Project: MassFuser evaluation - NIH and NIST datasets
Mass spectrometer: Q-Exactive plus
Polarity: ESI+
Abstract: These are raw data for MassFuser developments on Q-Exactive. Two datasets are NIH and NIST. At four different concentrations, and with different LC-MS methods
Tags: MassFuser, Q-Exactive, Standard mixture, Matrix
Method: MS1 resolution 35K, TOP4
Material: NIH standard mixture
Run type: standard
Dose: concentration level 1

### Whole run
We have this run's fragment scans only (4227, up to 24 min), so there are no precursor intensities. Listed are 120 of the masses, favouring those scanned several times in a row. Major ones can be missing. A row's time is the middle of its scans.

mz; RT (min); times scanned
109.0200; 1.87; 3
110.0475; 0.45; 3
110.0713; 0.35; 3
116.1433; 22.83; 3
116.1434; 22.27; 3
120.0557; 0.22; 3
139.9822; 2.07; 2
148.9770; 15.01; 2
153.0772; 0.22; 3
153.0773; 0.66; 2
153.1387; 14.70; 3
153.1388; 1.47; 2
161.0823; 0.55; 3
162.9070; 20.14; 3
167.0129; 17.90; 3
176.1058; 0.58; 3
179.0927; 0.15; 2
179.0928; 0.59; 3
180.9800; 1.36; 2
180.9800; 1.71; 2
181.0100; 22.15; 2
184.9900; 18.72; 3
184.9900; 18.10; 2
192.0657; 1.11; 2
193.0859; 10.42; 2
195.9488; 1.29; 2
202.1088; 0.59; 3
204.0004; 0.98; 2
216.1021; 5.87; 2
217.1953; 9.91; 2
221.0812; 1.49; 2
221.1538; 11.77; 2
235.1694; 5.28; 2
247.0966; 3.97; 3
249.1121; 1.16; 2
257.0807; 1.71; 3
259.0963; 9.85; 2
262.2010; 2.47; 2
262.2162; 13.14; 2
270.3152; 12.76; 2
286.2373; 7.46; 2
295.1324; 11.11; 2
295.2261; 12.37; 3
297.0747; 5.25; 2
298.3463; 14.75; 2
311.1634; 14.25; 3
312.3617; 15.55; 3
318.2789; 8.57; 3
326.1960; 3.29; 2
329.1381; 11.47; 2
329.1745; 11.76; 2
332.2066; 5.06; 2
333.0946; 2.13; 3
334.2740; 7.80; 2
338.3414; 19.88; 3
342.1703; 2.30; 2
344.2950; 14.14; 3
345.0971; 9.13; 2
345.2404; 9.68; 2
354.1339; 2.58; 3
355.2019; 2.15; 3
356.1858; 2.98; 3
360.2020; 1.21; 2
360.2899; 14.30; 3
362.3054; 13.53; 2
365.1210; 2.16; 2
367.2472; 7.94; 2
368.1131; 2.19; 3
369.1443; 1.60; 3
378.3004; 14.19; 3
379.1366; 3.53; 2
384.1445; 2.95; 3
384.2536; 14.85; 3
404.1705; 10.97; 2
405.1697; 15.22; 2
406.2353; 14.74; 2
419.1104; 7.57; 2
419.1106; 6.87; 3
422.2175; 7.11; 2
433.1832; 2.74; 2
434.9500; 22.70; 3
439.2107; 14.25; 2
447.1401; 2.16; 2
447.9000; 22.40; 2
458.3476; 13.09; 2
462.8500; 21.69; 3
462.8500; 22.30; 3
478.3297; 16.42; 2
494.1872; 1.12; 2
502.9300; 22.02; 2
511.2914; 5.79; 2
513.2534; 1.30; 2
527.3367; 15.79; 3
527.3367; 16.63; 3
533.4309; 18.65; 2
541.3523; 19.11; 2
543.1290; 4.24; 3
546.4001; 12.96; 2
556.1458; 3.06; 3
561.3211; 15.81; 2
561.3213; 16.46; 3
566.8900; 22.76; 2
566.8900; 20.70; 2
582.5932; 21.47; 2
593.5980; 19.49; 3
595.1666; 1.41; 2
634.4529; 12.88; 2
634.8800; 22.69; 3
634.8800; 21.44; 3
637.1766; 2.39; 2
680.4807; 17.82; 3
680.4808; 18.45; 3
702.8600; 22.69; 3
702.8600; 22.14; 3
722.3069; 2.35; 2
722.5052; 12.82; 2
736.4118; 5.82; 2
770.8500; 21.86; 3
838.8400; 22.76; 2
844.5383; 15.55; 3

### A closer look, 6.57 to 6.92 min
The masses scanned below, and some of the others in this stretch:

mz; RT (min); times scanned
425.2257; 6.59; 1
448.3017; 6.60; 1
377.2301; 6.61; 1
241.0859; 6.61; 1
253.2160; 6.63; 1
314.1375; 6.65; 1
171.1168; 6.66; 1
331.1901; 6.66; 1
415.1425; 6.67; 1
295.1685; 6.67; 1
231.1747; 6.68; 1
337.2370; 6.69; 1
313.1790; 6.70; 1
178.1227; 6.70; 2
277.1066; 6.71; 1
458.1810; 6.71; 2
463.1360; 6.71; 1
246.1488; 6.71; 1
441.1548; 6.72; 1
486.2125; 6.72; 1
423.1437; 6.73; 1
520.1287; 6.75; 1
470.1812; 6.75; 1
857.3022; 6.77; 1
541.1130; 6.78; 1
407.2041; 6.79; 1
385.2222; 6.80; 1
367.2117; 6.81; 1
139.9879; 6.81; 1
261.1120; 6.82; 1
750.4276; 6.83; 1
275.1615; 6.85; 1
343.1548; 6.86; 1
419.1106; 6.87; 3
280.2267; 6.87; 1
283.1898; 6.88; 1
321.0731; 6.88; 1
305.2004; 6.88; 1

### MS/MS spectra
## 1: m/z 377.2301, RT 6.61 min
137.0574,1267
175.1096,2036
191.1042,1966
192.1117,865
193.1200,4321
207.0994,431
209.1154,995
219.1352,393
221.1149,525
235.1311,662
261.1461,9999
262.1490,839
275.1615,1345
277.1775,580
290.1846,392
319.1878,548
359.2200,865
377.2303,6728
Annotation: Ion C20H34NaO5+, likely [M+Na]+ of C20H34O5; structure open. Estimated probability 0.90.
Fragment ions:
377.2303 = precursor
359.2200 = C20H32NaO4+ (H2O lost)
319.1878 = C17H28NaO4+ (C3H6O lost)
277.1775 = C15H26NaO3+ (C5H8O2 lost)
275.1615 = C15H24NaO3+ (C5H10O2 lost)
261.1461 = C14H22NaO3+ (C6H12O2 lost)
235.1311 = C12H20NaO3+ (C8H14O2 lost)
221.1149 = C11H18NaO3+ (C9H16O2 lost)
209.1154 = C10H18NaO3+ (C10H16O2 lost)
207.0994 = C10H16NaO3+ (C10H18O2 lost)
193.1200 = C10H18NaO2+ (C10H16O3 lost)
191.1042 = C10H16NaO2+ (C10H18O3 lost)
175.1096 = C10H16NaO+
137.0574 = C6H10NaO2+

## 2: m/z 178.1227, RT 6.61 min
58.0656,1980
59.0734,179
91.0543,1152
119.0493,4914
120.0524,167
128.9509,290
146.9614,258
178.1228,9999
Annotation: Ion formula C11H16NO+; adduct and structure open. Estimated probability 1.00.
Candidates for C11H16NO [M]+, with the chance of each:
34% (3-formylphenyl)methyl-trimethylazanium, C[N+](C)(C)Cc1cccc(C=O)c1
27% (2-formylphenyl)methyl-trimethylazanium, C[N+](C)(C)Cc1ccccc1C=O
16% trimethyl(phenacyl)azanium, C[N+](C)(C)CC(=O)c1ccccc1
4% (4-formylphenyl)methyl-trimethylazanium, C[N+](C)(C)Cc1ccc(C=O)cc1
19% none of these
Fragment ions:
178.1228 = precursor
119.0493 = C8H7O+ (C3H9N lost)
91.0543 = C7H7+ (C4H9NO lost)
58.0656 = C3H8N+ (C8H8O lost)

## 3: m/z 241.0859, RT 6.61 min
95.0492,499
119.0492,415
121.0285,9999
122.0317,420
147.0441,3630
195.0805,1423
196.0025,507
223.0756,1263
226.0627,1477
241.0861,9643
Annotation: [M+H]+, C15H12O3, O=C1CC(c2ccc(O)cc2)Oc2ccccc21, 4'-Hydroxyflavanone [level 2] Could also be 2',4-Dihydroxychalcone (O=C(C=Cc1ccc(O)cc1)c1ccccc1O).
Fragment ions:
241.0861 = precursor
226.0627 = C14H10O3+•
223.0756 = C15H11O2+ (H2O lost)
195.0805 = C14H11O+ (CH2O2 lost)
147.0441 = C9H7O2+ (C6H6O lost)
121.0285 = C7H5O2+ (C8H8O lost)

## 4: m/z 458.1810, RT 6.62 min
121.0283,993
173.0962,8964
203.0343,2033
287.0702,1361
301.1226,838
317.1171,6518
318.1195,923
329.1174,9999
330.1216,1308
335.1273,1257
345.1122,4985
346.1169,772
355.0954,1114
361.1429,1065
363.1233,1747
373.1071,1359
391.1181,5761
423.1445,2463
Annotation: Tentative: Butyrolactone III (C24H24O8, [M+NH4]+), c1cc(O)ccc1C1=C(O)C(=O)OC1(Cc1ccc(O)c(CC2OC2(C)C)c1)C(=O)OC, or a close isomer.
Fragment ions:
423.1445 = C24H23O7+ (H2O + NH3 lost)
391.1181 = C23H19O6+
373.1071 = C23H17O5+
363.1233 = C22H19O5+
355.0954 = C23H15O4+
345.1122 = C22H17O4+
335.1273 = C21H19O4+ (C3H9NO4 lost)
329.1174 = C22H17O3+
317.1171 = C21H17O3+
301.1226 = C21H17O2+
203.0343 = C11H7O4+
173.0962 = C12H13O+

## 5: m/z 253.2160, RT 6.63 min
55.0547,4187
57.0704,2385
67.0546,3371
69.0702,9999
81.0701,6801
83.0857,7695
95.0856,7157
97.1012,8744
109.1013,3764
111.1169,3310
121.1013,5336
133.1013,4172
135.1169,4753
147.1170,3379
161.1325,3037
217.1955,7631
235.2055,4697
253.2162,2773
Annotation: Ion formula C16H29O2+; adduct and structure open. Estimated probability 1.00.
Fragment ions:
253.2162 = precursor
235.2055 = C16H27O+ (H2O lost)
217.1955 = C16H25+ (2 H2O lost)
135.1169 = C10H15+ (C6H14O2 lost)
133.1013 = C10H13+
121.1013 = C9H13+ (C7H16O2 lost)
111.1169 = C8H15+ (C8H14O2 lost)
109.1013 = C8H13+ (C8H16O2 lost)
97.1012 = C7H13+ (C9H16O2 lost)
95.0856 = C7H11+ (C9H18O2 lost)
83.0857 = C6H11+ (C10H18O2 lost)
81.0701 = C6H9+ (C10H20O2 lost)
69.0702 = C5H9+ (C11H20O2 lost)
67.0546 = C5H7+ (C11H22O2 lost)
57.0704 = C4H9+ (C12H20O2 lost)
55.0547 = C4H7+ (C12H22O2 lost)

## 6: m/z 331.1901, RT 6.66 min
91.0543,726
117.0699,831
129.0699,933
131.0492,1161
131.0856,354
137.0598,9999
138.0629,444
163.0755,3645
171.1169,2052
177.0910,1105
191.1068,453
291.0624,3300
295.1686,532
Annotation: [M+H]+ of C20H26O4; probably 1-(4-hydroxy-3-methoxyphenyl)-7-phenylheptane-3,5-diol, COc1cc(CCC(O)CC(O)CCc2ccccc2)ccc1O or a near isomer. Estimated probability 0.81. Likely class: Diarylheptanoids.
Candidates for C20H26O4 [M+H]+, with the chance of each:
34% 1-(4-hydroxy-3-methoxyphenyl)-7-phenylheptane-3,5-diol, COc1cc(CCC(O)CC(O)CCc2ccccc2)ccc1O
66% none of these
Fragment ions:
295.1686 = C20H23O2+ (2 H2O lost)
191.1068 = C12H15O2+ (C8H12O2 lost)
177.0910 = C11H13O2+ (C9H14O2 lost)
171.1169 = C13H15+ (C7H12O4 lost)
163.0755 = C10H11O2+ (C10H16O2 lost)
137.0598 = C8H9O2+ (C12H18O2 lost)
131.0492 = C9H7O+
129.0699 = C10H9+
117.0699 = C9H9+
91.0543 = C7H7+

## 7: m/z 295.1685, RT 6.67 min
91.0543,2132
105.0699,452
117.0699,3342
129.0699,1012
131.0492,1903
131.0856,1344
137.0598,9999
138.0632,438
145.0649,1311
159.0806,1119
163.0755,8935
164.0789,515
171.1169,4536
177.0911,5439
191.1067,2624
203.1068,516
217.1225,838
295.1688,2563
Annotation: Comes out with scan 6, and together they fit one molecule, C20H26O4, as [M+H]+ there and [M+H-2H2O]+ here. That would make the ion C20H23O2+.
Fragment ions:
295.1688 = precursor
217.1225 = C14H17O2+ (C6H6 lost)
203.1068 = C13H15O2+ (C7H8 lost)
191.1067 = C12H15O2+ (C8H8 lost)
177.0911 = C11H13O2+ (C9H10 lost)
171.1169 = C13H15+ (C7H8O2 lost)
163.0755 = C10H11O2+ (C10H12 lost)
159.0806 = C11H11O+ (C9H12O lost)
145.0649 = C10H9O+ (C10H14O lost)
137.0598 = C8H9O2+ (C12H14 lost)
131.0856 = C10H11+ (C10H12O2 lost)
131.0492 = C9H7O+ (C11H16O lost)
129.0699 = C10H9+ (C10H14O2 lost)
117.0699 = C9H9+ (C11H14O2 lost)
105.0699 = C8H9+ (C12H14O2 lost)
91.0543 = C7H7+

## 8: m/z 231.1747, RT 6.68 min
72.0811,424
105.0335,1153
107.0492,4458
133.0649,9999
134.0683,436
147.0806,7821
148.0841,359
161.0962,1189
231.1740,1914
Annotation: Ion formula C16H23O+; adduct and structure open. Estimated probability 1.00.
Fragment ions:
231.1740 = precursor
161.0962 = C11H13O+ (C5H10 lost)
147.0806 = C10H11O+ (C6H12 lost)
133.0649 = C9H9O+ (C7H14 lost)
107.0492 = C7H7O+ (C9H16 lost)
105.0335 = C7H5O+ (C9H18 lost)

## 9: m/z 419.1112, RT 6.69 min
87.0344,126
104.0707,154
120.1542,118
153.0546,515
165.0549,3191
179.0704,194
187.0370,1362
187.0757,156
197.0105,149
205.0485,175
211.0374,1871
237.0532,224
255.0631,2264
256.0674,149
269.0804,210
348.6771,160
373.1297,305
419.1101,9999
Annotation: Ion C22H20NaO7+, likely [M+Na]+ of C22H20O7; structure open. Estimated probability 0.96.
Fragment ions:
419.1101 = precursor
269.0804 = C16H13O4+ (C6H7NaO3 lost)
255.0631 = C13H12NaO4+ (C9H8O3 lost)
237.0532 = C13H10NaO3+ (C9H10O4 lost)
211.0374 = C11H8NaO3+
187.0757 = C12H11O2+
187.0370 = C9H8NaO3+
179.0704 = C10H11O3+
165.0549 = C9H9O3+
153.0546 = C8H9O3+

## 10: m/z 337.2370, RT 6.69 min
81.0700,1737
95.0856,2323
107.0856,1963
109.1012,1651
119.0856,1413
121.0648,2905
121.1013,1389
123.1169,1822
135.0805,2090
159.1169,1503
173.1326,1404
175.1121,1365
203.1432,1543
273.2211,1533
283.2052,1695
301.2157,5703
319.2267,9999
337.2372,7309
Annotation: Ion formula C20H33O4+; adduct and structure open. Estimated probability 1.00.
Fragment ions:
337.2372 = precursor
319.2267 = C20H31O3+ (H2O lost)
301.2157 = C20H29O2+ (2 H2O lost)
283.2052 = C20H27O+ (3 H2O lost)
273.2211 = C19H29O+ (CH2O2 + H2O lost)
203.1432 = C14H19O+ (C6H14O3 lost)
175.1121 = C12H15O+ (C8H18O3 lost)
173.1326 = C13H17+ (C7H16O4 lost)
159.1169 = C12H15+ (C8H18O4 lost)
135.0805 = C9H11O+
123.1169 = C9H15+
121.1013 = C9H13+
121.0648 = C8H9O+
119.0856 = C9H11+
109.1012 = C8H13+
107.0856 = C8H11+
95.0856 = C7H11+
81.0700 = C6H9+

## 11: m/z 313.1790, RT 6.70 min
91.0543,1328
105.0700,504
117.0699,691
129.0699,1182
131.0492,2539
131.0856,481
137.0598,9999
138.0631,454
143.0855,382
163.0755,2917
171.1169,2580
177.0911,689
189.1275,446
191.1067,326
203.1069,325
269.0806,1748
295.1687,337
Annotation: Elutes with scan 6, and together they fit one molecule, C20H26O4, as [M+H]+ there and [M+H-H2O]+ here. Tentatively 1-(4-hydroxy-3-methoxyphenyl)-7-phenylheptane-3,5-diol, COc1cc(CCC(O)CC(O)CCc2ccccc2)ccc1O (C20H26O4, [M+H-H2O]+). Estimated probability 0.68.
Candidates, with the chance of each:
68% 1-(4-hydroxy-3-methoxyphenyl)-7-phenylheptane-3,5-diol, COc1cc(CCC(O)CC(O)CCc2ccccc2)ccc1O as [M+H-H2O]+
10% Yakuchinone-A, COc1cc(CCC(=O)CCCCc2ccccc2)ccc1O as [M+H]+
4% 7-(4-hydroxy-3-methoxyphenyl)-1-phenylheptan-3-one, COc1cc(CCCCC(=O)CCc2ccccc2)ccc1O as [M+H]+
18% none of these
Fragment ions:
189.1275 = C13H17O+ (C7H8O2 lost)
177.0911 = C11H13O2+ (C9H12O lost)
171.1169 = C13H15+ (C7H10O3 lost)
163.0755 = C10H11O2+ (C10H14O lost)
137.0598 = C8H9O2+ (C12H16O lost)
131.0856 = C10H11+ (C10H14O3 lost)
131.0492 = C9H7O+ (C11H18O2 lost)
129.0699 = C10H9+ (C10H16O3 lost)
117.0699 = C9H9+ (C11H16O3 lost)
105.0700 = C8H9+
91.0543 = C7H7+

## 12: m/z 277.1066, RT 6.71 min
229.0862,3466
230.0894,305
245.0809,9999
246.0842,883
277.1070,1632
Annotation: Ion C15H17O5+, likely [M+H]+ of C15H16O5; structure open. Estimated probability 0.98.
Candidates for C15H16O5 [M+H]+, with the chance of each:
8% C=C(C)C(Cc1cc2ccc(=O)oc2cc1OC)OO
7% COc1cc2oc(=O)ccc2cc1C=CC(C)(C)OO (in silico)
85% none of these
Fragment ions:
277.1070 = precursor
245.0809 = C14H13O4+ (CH4O lost)
229.0862 = C14H13O3+ (CH4O2 lost)

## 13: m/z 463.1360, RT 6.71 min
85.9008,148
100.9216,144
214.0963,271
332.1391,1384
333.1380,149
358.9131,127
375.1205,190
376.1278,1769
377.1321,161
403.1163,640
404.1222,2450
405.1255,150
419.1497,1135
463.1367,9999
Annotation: Elutes with scan 4, and the two masses fit one molecule, C24H24O8, as [M+NH4]+ there and [M+Na]+ here. So this ion is probably C24H24NaO8+.
Candidates for C24H24O8 [M+Na]+, with the chance of each:
7% Butyrolactone III, COC(=O)C1(Cc2ccc(O)c(CC3OC3(C)C)c2)OC(=O)C(O)=C1c1ccc(O)cc1
6% Butyrolactone V, COC(=O)C1(Cc2ccc3c(c2)CC(O)C(C)(C)O3)OC(=O)C(O)=C1c1ccc(O)cc1
4% COC(=O)C1(Cc2ccc3c(c2)OC(C(C)(C)O)C3)OC(=O)C(O)=C1c1ccc(O)cc1
83% none of these
Fragment ions:
463.1367 = precursor
404.1222 = C22H21NaO6+•
403.1163 = C22H20NaO6+ (C2H4O2 lost)
376.1278 = C21H21NaO5+•
375.1205 = C21H20NaO5+ (C3H4O3 lost)
332.1391 = C20H21NaO3+•
214.0963 = C12H15NaO2+•

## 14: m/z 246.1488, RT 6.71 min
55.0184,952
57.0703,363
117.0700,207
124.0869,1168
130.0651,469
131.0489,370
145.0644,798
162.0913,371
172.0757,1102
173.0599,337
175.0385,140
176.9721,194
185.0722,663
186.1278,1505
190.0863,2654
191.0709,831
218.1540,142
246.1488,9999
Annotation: Mass differences fit C4H8 to 190.0863, C2H4O2 to 186.1278. Small ions: 130.0651 C9H8N+, 124.0869 C6H10N3+, 117.0700 C9H9+, 57.0703 C4H9+, 55.0184 C3H3O+. Often a marker: 130.0651 (indole methylene); isomers are possible. No formula scored well. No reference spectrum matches.

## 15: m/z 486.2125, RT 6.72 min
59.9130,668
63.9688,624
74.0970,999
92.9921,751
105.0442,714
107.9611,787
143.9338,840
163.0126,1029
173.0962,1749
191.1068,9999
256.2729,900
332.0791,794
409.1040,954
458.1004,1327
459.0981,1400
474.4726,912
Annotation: Tentative composition C26H32NO8+. Estimated probability 0.56.
Fragment ions:
191.1068 = C12H15O2+
173.0962 = C12H13O+

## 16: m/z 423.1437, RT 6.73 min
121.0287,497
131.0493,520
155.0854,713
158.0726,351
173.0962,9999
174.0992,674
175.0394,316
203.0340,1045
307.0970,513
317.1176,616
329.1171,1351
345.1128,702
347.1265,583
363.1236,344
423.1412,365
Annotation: Comes out with scan 4, and together they fit one molecule, C24H24O8, as [M+NH4]+ there and [M+H-H2O]+ here. So this ion is probably C24H23O7+.
Fragment ions:
423.1412 = precursor
347.1265 = C22H19O4+ (C2H4O3 lost)
345.1128 = C22H17O4+ (C2H6O3 lost)
329.1171 = C22H17O3+ (C2H6O4 lost)
317.1176 = C21H17O3+ (C3H6O4 lost)
307.0970 = C19H15O4+ (C5H8O3 lost)
203.0340 = C11H7O4+
173.0962 = C12H13O+
155.0854 = C12H11+
131.0493 = C9H7O+
121.0287 = C7H5O2+

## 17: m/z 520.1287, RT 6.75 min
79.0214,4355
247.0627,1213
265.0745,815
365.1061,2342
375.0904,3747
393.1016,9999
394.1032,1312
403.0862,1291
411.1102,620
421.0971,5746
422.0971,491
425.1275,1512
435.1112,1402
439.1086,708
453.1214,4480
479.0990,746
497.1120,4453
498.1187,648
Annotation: Formula candidates: C24H26NO10S+, score 0.13. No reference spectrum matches.

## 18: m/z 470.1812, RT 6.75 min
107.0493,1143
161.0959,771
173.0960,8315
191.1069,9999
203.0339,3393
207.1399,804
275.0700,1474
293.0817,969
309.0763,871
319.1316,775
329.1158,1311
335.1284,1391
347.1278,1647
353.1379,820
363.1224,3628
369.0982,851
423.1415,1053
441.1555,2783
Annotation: Ion C25H28NO8+, likely [M+NH4]+ of C25H24O8; structure open. Estimated probability 0.82.
Fragment ions:
441.1555 = C24H25O8+ (CH3N lost)
369.0982 = C20H17O7+ (C5H11NO lost)
363.1224 = C22H19O5+ (C3H9NO3 lost)
353.1379 = C21H21O5+ (C4H7NO3 lost)
347.1278 = C22H19O4+ (C3H9NO4 lost)
335.1284 = C21H19O4+ (C4H9NO4 lost)
309.0763 = C18H13O5+ (C7H15NO3 lost)
293.0817 = C18H13O4+ (C7H15NO4 lost)
275.0700 = C18H11O3+ (C7H17NO5 lost)
203.0339 = C11H7O4+
191.1069 = C12H15O2+
173.0960 = C12H13O+
161.0959 = C11H13O+
107.0493 = C7H7O+

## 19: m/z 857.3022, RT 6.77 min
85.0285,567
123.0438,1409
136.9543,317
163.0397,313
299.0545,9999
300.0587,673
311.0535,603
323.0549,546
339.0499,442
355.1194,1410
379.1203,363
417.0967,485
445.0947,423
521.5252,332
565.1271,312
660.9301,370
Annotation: Ion C46H49O16+, likely [M+H]+ of C46H48O16; structure open. Estimated probability 0.92.
Fragment ions:
417.0967 = C24H17O7+
355.1194 = C20H19O6+
339.0499 = C18H11O7+
323.0549 = C18H11O6+
299.0545 = C16H11O6+
123.0438 = C7H7O2+
85.0285 = C4H5O2+

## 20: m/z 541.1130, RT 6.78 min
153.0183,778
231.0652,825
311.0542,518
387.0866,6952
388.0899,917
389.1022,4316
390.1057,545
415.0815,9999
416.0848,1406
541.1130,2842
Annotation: Volkensiflavone, C30H20O10, [M+H]+, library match (level 2). SMILES O=C1c2c(O)cc(O)cc2OC(c2ccc(O)cc2)C1c1c(O)cc(O)c2c(=O)cc(-c3ccc(O)cc3)oc12.
Fragment ions:
541.1130 = precursor
415.0815 = C24H15O7+ (C6H6O3 lost)
389.1022 = C23H17O6+ (C7H4O4 lost)
387.0866 = C23H15O6+ (C7H6O4 lost)
311.0542 = C17H11O6+
231.0652 = C13H11O4+
153.0183 = C7H5O4+

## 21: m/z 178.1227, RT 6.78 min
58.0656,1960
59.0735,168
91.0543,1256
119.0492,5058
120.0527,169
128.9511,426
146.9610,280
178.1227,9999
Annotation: Ion formula C11H16NO+; adduct and structure open. Estimated probability 1.00.
Candidates for C11H16NO [M]+, with the chance of each:
34% (3-formylphenyl)methyl-trimethylazanium, C[N+](C)(C)Cc1cccc(C=O)c1
27% (2-formylphenyl)methyl-trimethylazanium, C[N+](C)(C)Cc1ccccc1C=O
16% trimethyl(phenacyl)azanium, C[N+](C)(C)CC(=O)c1ccccc1
4% (4-formylphenyl)methyl-trimethylazanium, C[N+](C)(C)Cc1ccc(C=O)cc1
19% none of these
Fragment ions:
178.1227 = precursor
119.0492 = C8H7O+ (C3H9N lost)
91.0543 = C7H7+ (C4H9NO lost)
58.0656 = C3H8N+ (C8H8O lost)

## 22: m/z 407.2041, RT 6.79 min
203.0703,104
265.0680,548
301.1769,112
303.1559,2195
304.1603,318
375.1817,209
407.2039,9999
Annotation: Ion C20H32NaO7+, likely [M+Na]+ of C20H32O7; structure open. Estimated probability 0.94.
Fragment ions:
407.2039 = precursor
303.1559 = C16H24NaO4+ (C4H8O3 lost)
301.1769 = C17H26NaO3+ (C3H6O4 lost)
265.0680 = C11H14NaO6+ (C9H18O lost)
203.0703 = C12H11O3+

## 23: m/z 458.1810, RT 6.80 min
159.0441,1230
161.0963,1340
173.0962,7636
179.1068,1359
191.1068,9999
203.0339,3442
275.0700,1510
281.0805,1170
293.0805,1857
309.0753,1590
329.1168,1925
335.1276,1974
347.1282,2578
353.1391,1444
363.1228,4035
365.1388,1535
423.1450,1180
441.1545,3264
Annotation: [M+NH4]+, C24H24O8, COC(=O)C1(Cc2ccc(O)c(CC3OC3(C)C)c2)OC(=O)C(O)=C1c1ccc(O)cc1, Butyrolactone III [level 2] A positional isomer or stereoisomer could give the same spectrum.
Fragment ions:
441.1545 = C24H25O8+ (NH3 lost)
423.1450 = C24H23O7+ (H2O + NH3 lost)
365.1388 = C22H21O5+ (C2H7NO3 lost)
363.1228 = C22H19O5+
353.1391 = C21H21O5+ (C3H7NO3 lost)
347.1282 = C22H19O4+
335.1276 = C21H19O4+ (C3H9NO4 lost)
329.1168 = C22H17O3+
309.0753 = C18H13O5+ (C6H15NO3 lost)
293.0805 = C18H13O4+ (C6H15NO4 lost)
281.0805 = C17H13O4+ (C7H15NO4 lost)
203.0339 = C11H7O4+
191.1068 = C12H15O2+
179.1068 = C11H15O2+
173.0962 = C12H13O+
161.0963 = C11H13O+
159.0441 = C10H7O2+

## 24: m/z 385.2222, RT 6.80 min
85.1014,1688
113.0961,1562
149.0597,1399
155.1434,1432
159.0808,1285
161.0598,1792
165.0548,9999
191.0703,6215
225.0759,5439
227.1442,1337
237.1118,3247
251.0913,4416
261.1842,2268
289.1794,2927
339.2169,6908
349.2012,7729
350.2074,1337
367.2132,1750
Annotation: Appears at about the same time as scan 22, and the two masses fit one molecule, C20H32O7, as [M+Na]+ there and [M+H]+ here. That would make the ion C20H33O7+.
Fragment ions:
367.2132 = C20H31O6+ (H2O lost)
349.2012 = C20H29O5+ (2 H2O lost)
339.2169 = C19H31O5+ (CH2O2 lost)
289.1794 = C18H25O3+
261.1842 = C17H25O2+ (C3H8O5 lost)
237.1118 = C13H17O4+ (C7H16O3 lost)
225.0759 = C11H13O5+ (C9H20O2 lost)
191.0703 = C11H11O3+
165.0548 = C9H9O3+
161.0598 = C10H9O2+
159.0808 = C11H11O+
155.1434 = C10H19O+
149.0597 = C9H9O2+
113.0961 = C7H13O+
85.1014 = C6H13+

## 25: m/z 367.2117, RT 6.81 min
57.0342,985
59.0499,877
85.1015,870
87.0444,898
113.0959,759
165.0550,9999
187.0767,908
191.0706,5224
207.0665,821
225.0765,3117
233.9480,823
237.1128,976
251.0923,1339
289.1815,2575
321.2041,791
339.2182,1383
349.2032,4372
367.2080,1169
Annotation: Ion formula C20H31O6+; adduct and structure open. Estimated probability 0.91.
Fragment ions:
367.2080 = precursor
339.2182 = C19H31O5+ (CO lost)
251.0923 = C13H15O5+ (C7H16O lost)
237.1128 = C13H17O4+ (C7H14O2 lost)
225.0765 = C11H13O5+ (C9H18O lost)
191.0706 = C11H11O3+ (C9H20O3 lost)
165.0550 = C9H9O3+
113.0959 = C7H13O+
87.0444 = C4H7O2+
85.1015 = C6H13+
59.0499 = C3H7O+
57.0342 = C3H5O+

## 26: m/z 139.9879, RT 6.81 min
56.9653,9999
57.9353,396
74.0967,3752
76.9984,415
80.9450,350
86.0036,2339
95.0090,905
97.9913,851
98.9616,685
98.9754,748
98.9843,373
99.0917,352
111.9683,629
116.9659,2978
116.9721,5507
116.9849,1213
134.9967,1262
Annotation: Likely inorganic or metal-containing ion. Estimated probability 0.80.

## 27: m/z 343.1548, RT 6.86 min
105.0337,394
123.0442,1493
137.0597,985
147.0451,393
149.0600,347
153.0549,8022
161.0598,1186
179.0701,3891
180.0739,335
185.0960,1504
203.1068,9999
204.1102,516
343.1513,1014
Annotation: Ion formula C20H23O5+; adduct and structure open. Estimated probability 1.00.
Fragment ions:
343.1513 = precursor
203.1068 = C13H15O2+ (C7H8O3 lost)
185.0960 = C13H13O+ (C7H10O4 lost)
179.0701 = C10H11O3+ (C10H12O2 lost)
161.0598 = C10H9O2+ (C10H14O3 lost)
153.0549 = C8H9O3+ (C12H14O2 lost)
137.0597 = C8H9O2+
123.0442 = C7H7O2+

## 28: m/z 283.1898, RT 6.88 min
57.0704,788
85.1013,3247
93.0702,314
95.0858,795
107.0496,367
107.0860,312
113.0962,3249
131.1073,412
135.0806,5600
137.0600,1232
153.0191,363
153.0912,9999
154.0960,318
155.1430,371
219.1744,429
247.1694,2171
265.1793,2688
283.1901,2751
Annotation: Putatively 8-hydroxy-2-[(1S)-1-hydroxyheptyl]-2,3,4,6,7,8-hexahydrochromen-5-one (C16H26O4, [M+H]+): CCCCCCC(O)C1CCC2=C(O1)C(O)CCC2=O.
Fragment ions:
283.1901 = precursor
265.1793 = C16H25O3+ (H2O lost)
247.1694 = C16H23O2+ (2 H2O lost)
219.1744 = C15H23O+ (CH2O2 + H2O lost)
155.1430 = C10H19O+ (C6H8O3 lost)
153.0912 = C9H13O2+ (C7H14O2 lost)
137.0600 = C8H9O2+ (C8H18O2 lost)
135.0806 = C9H11O+ (C7H16O3 lost)
131.1073 = C7H15O2+ (C9H12O2 lost)
113.0962 = C7H13O+ (C9H14O3 lost)
107.0860 = C8H11+ (C8H16O4 lost)
107.0496 = C7H7O+ (C9H20O3 lost)
95.0858 = C7H11+ (C9H16O4 lost)
93.0702 = C7H9+ (C9H18O4 lost)
85.1013 = C6H13+ (C10H14O4 lost)
57.0704 = C4H9+

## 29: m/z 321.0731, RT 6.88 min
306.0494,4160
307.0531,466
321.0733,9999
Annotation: Ion C17H14NaO5+, likely [M+Na]+ of C17H14O5; structure open. This scan alone may not settle the call. Estimated probability 0.87.
Fragment ions:
321.0733 = precursor
306.0494 = C16H11NaO5+•

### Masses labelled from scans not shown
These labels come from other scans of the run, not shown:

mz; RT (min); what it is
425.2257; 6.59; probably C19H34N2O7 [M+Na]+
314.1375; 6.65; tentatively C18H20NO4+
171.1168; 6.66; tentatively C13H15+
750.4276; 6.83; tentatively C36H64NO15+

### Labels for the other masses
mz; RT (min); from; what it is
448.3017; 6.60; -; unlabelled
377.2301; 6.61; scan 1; probably C20H34O5 [M+Na]+
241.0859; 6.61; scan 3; putatively 4'-Hydroxyflavanone or an isomer, C15H12O3 [M+H]+
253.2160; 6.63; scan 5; C16H29O2+
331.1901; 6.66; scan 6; likely 1-(4-hydroxy-3-methoxyphenyl)-7-phenylheptane-3,5-diol or an isomer, C20H26O4 [M+H]+
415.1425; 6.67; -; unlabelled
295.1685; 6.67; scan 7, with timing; probably [M+H-2H2O]+ of the molecule that gives 331.1901 (C20H26O4)
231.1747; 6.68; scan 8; C16H23O+
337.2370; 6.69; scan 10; C20H33O4+
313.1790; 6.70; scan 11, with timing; probably [M+H-H2O]+ of the molecule that gives 331.1901 (C20H26O4)
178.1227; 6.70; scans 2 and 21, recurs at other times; C11H16NO+ (perhaps background, or a peak's tail)
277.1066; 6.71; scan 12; probably C15H16O5 [M+H]+
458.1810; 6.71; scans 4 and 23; putatively Butyrolactone III, C24H24O8 [M+NH4]+
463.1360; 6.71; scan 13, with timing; probably [M+Na]+ of the molecule that gives 458.1810 (putatively Butyrolactone III)
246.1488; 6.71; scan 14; unlabelled
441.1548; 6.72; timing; probably [M+H]+ of the molecule that gives 458.1810 (putatively Butyrolactone III)
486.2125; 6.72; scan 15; tentatively C26H32NO8+
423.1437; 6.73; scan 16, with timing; probably [M+H-H2O]+ of the molecule that gives 458.1810 (putatively Butyrolactone III)
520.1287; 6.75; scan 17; unlabelled
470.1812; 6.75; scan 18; probably C25H24O8 [M+NH4]+
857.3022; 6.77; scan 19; probably C46H48O16 [M+H]+
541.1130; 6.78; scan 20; putatively Volkensiflavone, C30H20O10 [M+H]+
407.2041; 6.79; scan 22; probably C20H32O7 [M+Na]+
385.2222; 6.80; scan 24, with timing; probably [M+H]+ of the molecule that gives 407.2041 (C20H32O7)
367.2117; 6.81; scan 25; C20H31O6+
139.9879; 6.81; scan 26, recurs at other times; probably an inorganic or metal-containing ion (perhaps background, or a peak's tail)
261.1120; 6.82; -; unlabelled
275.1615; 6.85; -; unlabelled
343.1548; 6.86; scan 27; C20H23O5+
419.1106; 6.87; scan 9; probably C22H20O7 [M+Na]+
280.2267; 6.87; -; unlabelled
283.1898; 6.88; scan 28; putatively 8-hydroxy-2-[(1S)-1-hydroxyheptyl]-2,3,4,6,7,8-hexahydrochromen-5-one, C16H26O4 [M+H]+
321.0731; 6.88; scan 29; probably C17H14O5 [M+Na]+
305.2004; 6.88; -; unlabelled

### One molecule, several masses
- At 6.66 min, 3 masses probably come from one molecule, likely 1-(4-hydroxy-3-methoxyphenyl)-7-phenylheptane-3,5-diol or an isomer (C20H26O4): 331.1901 [M+H]+, 313.1790 [M+H-H2O]+ and 295.1685 [M+H-2H2O]+.
- At 6.71 min, 4 masses probably come from one molecule, putatively Butyrolactone III (C24H24O8): 458.1810 [M+NH4]+, 441.1548 [M+H]+, 463.1360 [M+Na]+ and 423.1437 [M+H-H2O]+.
- At 6.79 min, 2 masses probably come from one molecule, C20H32O7: 407.2041 [M+Na]+ and 385.2222 [M+H]+.